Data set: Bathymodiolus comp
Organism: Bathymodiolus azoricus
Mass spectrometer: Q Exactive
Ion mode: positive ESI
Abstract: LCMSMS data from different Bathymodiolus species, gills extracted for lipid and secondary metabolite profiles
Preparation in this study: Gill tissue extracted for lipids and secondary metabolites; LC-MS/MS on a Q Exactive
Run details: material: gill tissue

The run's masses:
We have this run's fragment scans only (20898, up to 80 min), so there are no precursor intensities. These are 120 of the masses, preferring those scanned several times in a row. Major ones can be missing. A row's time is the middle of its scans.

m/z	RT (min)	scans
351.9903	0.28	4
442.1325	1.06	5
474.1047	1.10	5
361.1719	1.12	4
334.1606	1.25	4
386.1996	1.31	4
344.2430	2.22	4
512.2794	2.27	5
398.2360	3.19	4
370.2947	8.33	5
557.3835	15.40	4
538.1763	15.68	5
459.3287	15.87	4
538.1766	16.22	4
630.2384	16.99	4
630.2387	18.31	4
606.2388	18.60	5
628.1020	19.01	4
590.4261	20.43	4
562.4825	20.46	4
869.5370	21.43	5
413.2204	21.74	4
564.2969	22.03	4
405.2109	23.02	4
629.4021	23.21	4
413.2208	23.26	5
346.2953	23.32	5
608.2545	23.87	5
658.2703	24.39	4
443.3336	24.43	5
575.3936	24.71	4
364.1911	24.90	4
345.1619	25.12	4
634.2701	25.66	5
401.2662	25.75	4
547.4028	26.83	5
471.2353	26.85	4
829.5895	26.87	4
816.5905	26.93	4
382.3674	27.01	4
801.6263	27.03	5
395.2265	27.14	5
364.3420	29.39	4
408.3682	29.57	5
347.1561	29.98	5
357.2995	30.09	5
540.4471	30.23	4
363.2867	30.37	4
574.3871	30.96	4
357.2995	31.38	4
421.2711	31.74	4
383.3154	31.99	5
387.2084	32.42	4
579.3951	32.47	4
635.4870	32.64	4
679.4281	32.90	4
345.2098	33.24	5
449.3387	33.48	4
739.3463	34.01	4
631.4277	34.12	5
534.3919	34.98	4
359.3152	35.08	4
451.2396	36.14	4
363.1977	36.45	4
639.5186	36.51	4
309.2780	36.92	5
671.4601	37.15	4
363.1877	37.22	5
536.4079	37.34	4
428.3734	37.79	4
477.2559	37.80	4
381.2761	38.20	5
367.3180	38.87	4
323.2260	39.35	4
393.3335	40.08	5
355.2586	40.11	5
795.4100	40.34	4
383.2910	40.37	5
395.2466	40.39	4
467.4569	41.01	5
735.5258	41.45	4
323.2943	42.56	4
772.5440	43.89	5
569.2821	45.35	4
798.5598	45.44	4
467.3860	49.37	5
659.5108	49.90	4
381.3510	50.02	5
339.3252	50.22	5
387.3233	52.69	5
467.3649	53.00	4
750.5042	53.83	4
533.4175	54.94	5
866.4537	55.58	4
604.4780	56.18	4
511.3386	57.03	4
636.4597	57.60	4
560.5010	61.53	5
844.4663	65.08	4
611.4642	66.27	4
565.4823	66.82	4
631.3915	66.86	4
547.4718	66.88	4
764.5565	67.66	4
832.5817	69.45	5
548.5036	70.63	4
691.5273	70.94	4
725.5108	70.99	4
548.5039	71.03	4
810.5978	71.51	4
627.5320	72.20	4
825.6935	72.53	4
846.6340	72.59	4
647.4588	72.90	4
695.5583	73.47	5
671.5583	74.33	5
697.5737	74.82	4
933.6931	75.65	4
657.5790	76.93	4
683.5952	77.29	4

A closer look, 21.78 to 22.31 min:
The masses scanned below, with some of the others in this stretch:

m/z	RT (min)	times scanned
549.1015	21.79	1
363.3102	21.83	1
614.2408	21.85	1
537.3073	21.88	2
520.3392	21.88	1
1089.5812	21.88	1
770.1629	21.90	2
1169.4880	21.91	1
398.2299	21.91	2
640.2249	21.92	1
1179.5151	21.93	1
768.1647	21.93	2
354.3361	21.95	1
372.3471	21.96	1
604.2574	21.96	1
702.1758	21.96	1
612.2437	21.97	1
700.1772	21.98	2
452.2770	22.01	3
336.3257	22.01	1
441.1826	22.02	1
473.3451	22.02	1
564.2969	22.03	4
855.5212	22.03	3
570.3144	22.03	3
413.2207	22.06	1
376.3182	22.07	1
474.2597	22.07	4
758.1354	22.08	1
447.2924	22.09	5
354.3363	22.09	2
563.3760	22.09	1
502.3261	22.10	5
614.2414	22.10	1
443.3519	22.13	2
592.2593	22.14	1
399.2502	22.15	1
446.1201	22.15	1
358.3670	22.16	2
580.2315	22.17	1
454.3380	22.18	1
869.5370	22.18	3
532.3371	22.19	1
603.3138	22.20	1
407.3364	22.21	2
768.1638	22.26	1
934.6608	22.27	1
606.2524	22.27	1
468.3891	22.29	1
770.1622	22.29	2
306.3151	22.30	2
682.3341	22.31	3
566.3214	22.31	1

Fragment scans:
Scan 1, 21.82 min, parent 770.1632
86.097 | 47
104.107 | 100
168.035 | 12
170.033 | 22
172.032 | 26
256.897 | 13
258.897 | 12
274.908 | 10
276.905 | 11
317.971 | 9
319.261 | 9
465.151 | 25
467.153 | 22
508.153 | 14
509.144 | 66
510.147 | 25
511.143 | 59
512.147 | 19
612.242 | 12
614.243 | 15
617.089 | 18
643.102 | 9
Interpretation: By mass alone: 104.107 C5H14NO+, 86.097 C5H12N+.

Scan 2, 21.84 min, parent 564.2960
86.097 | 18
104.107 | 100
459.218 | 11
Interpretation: By mass alone: 104.107 C5H14NO+, 86.097 C5H12N+. Ranked ion formulas (unconfirmed): C28H47NNaO7S+, score 0.28.

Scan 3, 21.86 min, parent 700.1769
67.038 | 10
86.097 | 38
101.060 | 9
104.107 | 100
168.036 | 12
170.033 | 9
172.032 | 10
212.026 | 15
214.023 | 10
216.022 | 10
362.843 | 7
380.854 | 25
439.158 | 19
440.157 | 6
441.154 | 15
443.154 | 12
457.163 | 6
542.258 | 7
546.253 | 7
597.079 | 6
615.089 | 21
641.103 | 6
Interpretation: By mass alone: 104.107 C5H14NO+, 101.060 C5H9O2+, 86.097 C5H12N+.

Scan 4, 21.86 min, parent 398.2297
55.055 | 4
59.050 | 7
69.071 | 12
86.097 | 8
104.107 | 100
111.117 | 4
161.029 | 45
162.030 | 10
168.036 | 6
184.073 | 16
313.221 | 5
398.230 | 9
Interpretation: Likely the lipid LPC 9:0 (C17H36NO7P, [M+H]+). Estimated probability 0.84.
Assigned peaks:
  m/z 55.055 C4H7+
  m/z 59.050 C3H7O+
  m/z 69.071 C5H9+
  m/z 86.097 C5H12N+
  m/z 104.107 C5H14NO+
  m/z 111.117 C8H15+
  m/z 184.073 C5H15NO4P+
  m/z 398.230 C17H37NO7P+ (precursor)

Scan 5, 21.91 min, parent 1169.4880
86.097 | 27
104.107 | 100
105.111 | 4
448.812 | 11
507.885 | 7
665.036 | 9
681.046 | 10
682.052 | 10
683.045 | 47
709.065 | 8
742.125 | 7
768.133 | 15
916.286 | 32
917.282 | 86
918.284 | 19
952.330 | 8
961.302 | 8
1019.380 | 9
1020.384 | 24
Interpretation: By mass alone: 104.107 C5H14NO+, 86.097 C5H12N+.

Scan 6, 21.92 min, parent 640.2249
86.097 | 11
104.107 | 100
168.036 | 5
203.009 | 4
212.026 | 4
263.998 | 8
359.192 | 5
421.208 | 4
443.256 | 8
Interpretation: By mass alone: 104.107 C5H14NO+, 86.097 C5H12N+.

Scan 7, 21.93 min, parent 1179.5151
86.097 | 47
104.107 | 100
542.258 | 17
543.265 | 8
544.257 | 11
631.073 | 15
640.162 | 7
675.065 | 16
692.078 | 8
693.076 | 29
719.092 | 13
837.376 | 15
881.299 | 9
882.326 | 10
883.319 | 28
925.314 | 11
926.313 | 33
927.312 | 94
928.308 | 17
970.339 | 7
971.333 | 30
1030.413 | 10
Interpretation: By mass alone: 104.107 C5H14NO+, 86.097 C5H12N+.

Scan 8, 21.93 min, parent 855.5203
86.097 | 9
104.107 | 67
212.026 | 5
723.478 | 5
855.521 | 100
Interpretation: By mass alone: 104.107 C5H14NO+, 86.097 C5H12N+.

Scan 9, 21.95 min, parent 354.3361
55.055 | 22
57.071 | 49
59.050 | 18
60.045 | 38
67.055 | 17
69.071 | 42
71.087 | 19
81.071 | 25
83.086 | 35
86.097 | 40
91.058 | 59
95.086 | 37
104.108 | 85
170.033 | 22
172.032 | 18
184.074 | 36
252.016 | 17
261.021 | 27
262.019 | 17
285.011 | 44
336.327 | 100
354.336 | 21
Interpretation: Precursor loses H2O to 336.327. By mass alone: 104.108 C5H14NO+, 95.086 C7H11+, 86.097 C5H12N+, 83.086 C6H11+, 67.055 C5H7+.

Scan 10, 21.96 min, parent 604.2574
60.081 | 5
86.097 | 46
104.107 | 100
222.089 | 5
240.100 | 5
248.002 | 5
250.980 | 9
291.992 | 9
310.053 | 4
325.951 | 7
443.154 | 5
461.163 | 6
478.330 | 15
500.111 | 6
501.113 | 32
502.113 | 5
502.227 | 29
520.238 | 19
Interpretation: By mass alone: 104.107 C5H14NO+, 86.097 C5H12N+.

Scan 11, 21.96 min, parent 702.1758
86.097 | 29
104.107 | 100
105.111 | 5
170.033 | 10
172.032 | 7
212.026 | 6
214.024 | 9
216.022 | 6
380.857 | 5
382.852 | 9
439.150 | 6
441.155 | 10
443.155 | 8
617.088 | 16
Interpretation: By mass alone: 104.107 C5H14NO+, 86.097 C5H12N+.

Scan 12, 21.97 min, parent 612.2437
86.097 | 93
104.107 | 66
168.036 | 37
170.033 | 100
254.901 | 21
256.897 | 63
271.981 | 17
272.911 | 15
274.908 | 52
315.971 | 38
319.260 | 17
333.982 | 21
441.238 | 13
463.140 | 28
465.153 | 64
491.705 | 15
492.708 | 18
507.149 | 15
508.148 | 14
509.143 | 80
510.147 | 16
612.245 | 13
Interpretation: By mass alone: 104.107 C5H14NO+, 86.097 C5H12N+.

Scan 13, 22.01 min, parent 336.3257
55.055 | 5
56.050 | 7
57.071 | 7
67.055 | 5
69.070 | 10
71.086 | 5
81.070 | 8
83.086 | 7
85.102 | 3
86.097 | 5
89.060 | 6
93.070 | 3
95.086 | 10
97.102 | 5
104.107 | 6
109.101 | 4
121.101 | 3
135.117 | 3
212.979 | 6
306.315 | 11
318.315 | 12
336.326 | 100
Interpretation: The ion is C22H42NO+. Estimated probability 0.99.
Assigned peaks:
  m/z 55.055 C4H7+
  m/z 56.050 C3H6N+
  m/z 57.071 C4H9+
  m/z 67.055 C5H7+
  m/z 69.070 C5H9+
  m/z 71.086 C5H11+
  m/z 81.070 C6H9+
  m/z 83.086 C6H11+
  m/z 85.102 C6H13+
  m/z 86.097 C5H12N+
  m/z 93.070 C7H9+
  m/z 95.086 C7H11+
  m/z 97.102 C7H13+
  m/z 104.107 C5H14NO+
  m/z 109.101 C8H13+
  m/z 121.101 C9H13+
  m/z 135.117 C10H15+
  m/z 306.315 C21H40N+
  m/z 318.315 C22H40N+
  m/z 336.326 C22H42NO+ (precursor)

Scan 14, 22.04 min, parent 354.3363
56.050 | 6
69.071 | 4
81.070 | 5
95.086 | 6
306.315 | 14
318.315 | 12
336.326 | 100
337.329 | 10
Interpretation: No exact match. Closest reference: SPB 17:1;O2 ([M+H]+ 286.2741), shifted by +68.0626 (+C5H8). So [M+H]+ of C22H43NO2. The scaffold is a hypothesis.
Assigned peaks:
  m/z 56.050 C3H6N+
  m/z 69.071 C5H9+
  m/z 81.070 C6H9+
  m/z 95.086 C7H11+
  m/z 306.315 C21H40N+
  m/z 318.315 C22H40N+
  m/z 336.326 C22H42NO+

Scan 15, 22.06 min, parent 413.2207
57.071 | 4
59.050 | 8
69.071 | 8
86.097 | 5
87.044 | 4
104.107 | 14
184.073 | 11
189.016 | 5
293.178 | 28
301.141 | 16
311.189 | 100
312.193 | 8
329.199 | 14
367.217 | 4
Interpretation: By mass alone: 104.107 C5H14NO+, 69.071 C5H9+, 59.050 C3H7O+.

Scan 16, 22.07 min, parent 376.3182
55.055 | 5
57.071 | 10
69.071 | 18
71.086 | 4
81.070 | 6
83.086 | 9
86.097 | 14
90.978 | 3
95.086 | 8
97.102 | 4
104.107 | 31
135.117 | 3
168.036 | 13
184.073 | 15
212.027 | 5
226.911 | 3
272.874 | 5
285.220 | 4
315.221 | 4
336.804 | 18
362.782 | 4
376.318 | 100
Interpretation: By mass alone: 135.117 C10H15+, 104.107 C5H14NO+, 97.102 C7H13+, 95.086 C7H11+, 86.097 C5H12N+, 83.086 C6H11+, 81.070 C6H9+, 71.086 C5H11+, 69.071 C5H9+, 57.071 C4H9+.

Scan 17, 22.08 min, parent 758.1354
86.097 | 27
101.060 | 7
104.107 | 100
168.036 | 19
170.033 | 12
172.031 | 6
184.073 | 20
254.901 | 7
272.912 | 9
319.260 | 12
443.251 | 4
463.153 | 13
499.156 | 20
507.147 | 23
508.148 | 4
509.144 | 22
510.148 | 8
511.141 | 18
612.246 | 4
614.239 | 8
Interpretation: By mass alone: 104.107 C5H14NO+, 101.060 C5H9O2+, 86.097 C5H12N+.

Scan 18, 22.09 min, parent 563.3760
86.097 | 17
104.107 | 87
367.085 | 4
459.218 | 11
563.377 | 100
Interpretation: By mass alone: 104.107 C5H14NO+, 86.097 C5H12N+.

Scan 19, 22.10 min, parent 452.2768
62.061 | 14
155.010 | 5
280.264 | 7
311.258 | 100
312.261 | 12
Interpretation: lysophosphatidylethanolamine; LPE 16:1; C21H42NO7P; [M+H]+.
Assigned peaks:
  m/z 62.061 C2H8NO+
  m/z 155.010 C3H8O5P+
  m/z 280.264 C18H34NO+
  m/z 311.258 C19H35O3+

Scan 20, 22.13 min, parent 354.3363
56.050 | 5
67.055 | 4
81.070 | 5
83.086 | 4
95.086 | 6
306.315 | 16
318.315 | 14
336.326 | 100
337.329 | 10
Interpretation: C22H44NO2+; most likely C22H43NO2 as [M+H]+. No structure assigned. Estimated probability 0.97.
Assigned peaks:
  m/z 56.050 C3H6N+
  m/z 67.055 C5H7+
  m/z 81.070 C6H9+
  m/z 83.086 C6H11+
  m/z 95.086 C7H11+
  m/z 336.326 C22H42NO+

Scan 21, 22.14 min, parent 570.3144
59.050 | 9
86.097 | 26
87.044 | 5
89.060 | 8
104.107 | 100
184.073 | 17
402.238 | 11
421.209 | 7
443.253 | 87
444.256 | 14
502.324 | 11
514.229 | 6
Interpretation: By mass alone: 104.107 C5H14NO+, 89.060 C4H9O2+, 87.044 C4H7O2+, 86.097 C5H12N+, 59.050 C3H7O+.

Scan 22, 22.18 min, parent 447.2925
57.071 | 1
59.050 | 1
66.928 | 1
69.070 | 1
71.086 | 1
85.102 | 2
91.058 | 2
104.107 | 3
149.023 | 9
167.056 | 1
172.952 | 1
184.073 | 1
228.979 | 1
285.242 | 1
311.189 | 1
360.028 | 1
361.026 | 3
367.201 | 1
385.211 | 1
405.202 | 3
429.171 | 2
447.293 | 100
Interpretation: The ion is C21H44NaO8+. This ion alone may not settle the call.

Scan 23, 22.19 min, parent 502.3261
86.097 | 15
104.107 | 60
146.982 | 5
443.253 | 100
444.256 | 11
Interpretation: C24H50NNaO6P+; most likely C24H50NO6P as [M+Na]+. No structure assigned. Estimated probability 1.00. Class: Glycerophospholipids.
Assigned peaks:
  m/z 86.097 C5H12N+
  m/z 104.107 C5H14NO+
  m/z 146.982 C2H5NaO4P+
  m/z 443.253 C21H41NaO6P+

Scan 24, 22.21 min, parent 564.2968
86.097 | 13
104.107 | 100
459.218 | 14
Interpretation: By mass alone: 104.107 C5H14NO+, 86.097 C5H12N+.

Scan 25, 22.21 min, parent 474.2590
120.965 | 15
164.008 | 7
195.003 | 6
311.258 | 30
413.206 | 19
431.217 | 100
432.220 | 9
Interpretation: Tentatively the lipid LPE 16:1 (C21H42NO7P, [M+Na]+). Estimated probability 0.52.
Assigned peaks:
  m/z 164.008 C2H8NNaO4P+
  m/z 195.003 C3H9NaO6P+
  m/z 413.206 C19H35NaO6P+
  m/z 431.217 C19H37NaO7P+

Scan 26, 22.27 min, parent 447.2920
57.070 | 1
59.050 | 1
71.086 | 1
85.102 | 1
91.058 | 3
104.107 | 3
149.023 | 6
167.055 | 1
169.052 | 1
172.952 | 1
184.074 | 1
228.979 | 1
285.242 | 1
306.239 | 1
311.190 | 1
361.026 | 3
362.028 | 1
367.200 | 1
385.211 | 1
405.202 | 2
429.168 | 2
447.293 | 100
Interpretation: The ion is C21H44NaO8+. This ion alone may not settle the call.

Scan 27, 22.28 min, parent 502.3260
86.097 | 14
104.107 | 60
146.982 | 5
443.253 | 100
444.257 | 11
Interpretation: C24H50NNaO6P+; most likely C24H50NO6P as [M+Na]+. No structure assigned. Estimated probability 1.00. Class: Glycerophospholipids.
Assigned peaks:
  m/z 86.097 C5H12N+
  m/z 104.107 C5H14NO+
  m/z 146.982 C2H5NaO4P+
  m/z 443.253 C21H41NaO6P+

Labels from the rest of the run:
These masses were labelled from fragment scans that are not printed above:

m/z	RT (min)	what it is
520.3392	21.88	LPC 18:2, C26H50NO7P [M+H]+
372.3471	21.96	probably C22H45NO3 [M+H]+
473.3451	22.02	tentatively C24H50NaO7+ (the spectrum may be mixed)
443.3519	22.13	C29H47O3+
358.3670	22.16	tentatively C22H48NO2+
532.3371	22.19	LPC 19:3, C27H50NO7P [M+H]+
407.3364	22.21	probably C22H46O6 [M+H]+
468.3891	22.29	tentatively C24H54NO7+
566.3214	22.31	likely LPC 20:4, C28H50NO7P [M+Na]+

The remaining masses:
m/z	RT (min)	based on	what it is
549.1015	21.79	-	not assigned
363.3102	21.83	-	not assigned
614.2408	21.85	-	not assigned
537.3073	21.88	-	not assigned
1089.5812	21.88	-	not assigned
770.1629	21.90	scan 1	not assigned
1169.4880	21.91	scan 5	not assigned
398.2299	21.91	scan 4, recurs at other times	likely LPC 9:0, C17H36NO7P [M+H]+, often an added standard (perhaps background, or a peak's tail)
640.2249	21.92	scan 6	not assigned
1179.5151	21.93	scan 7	not assigned
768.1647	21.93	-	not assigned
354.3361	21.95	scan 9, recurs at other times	not assigned (perhaps background, or a peak's tail)
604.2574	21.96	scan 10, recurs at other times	not assigned (perhaps background, or a peak's tail)
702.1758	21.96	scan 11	not assigned
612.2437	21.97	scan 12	not assigned
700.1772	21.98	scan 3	not assigned
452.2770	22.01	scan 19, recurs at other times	LPE 16:1, C21H42NO7P [M+H]+ (perhaps background, or a peak's tail)
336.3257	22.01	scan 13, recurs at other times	C22H42NO+ (perhaps background, or a peak's tail)
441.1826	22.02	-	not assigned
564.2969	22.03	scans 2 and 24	not assigned
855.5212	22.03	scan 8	not assigned
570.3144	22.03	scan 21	not assigned
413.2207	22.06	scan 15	not assigned
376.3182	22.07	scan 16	not assigned
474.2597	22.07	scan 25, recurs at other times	tentatively LPE 16:1, C21H42NO7P [M+Na]+ (perhaps background, or a peak's tail)
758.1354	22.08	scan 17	not assigned
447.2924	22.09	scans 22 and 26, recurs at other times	probably C21H44NaO8+ (perhaps background, or a peak's tail)
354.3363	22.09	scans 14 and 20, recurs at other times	probably C22H43NO2 [M+H]+ (perhaps background, or a peak's tail)
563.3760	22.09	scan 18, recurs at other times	not assigned (perhaps background, or a peak's tail)
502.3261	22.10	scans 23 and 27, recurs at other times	probably C24H50NO6P [M+Na]+ (perhaps background, or a peak's tail)
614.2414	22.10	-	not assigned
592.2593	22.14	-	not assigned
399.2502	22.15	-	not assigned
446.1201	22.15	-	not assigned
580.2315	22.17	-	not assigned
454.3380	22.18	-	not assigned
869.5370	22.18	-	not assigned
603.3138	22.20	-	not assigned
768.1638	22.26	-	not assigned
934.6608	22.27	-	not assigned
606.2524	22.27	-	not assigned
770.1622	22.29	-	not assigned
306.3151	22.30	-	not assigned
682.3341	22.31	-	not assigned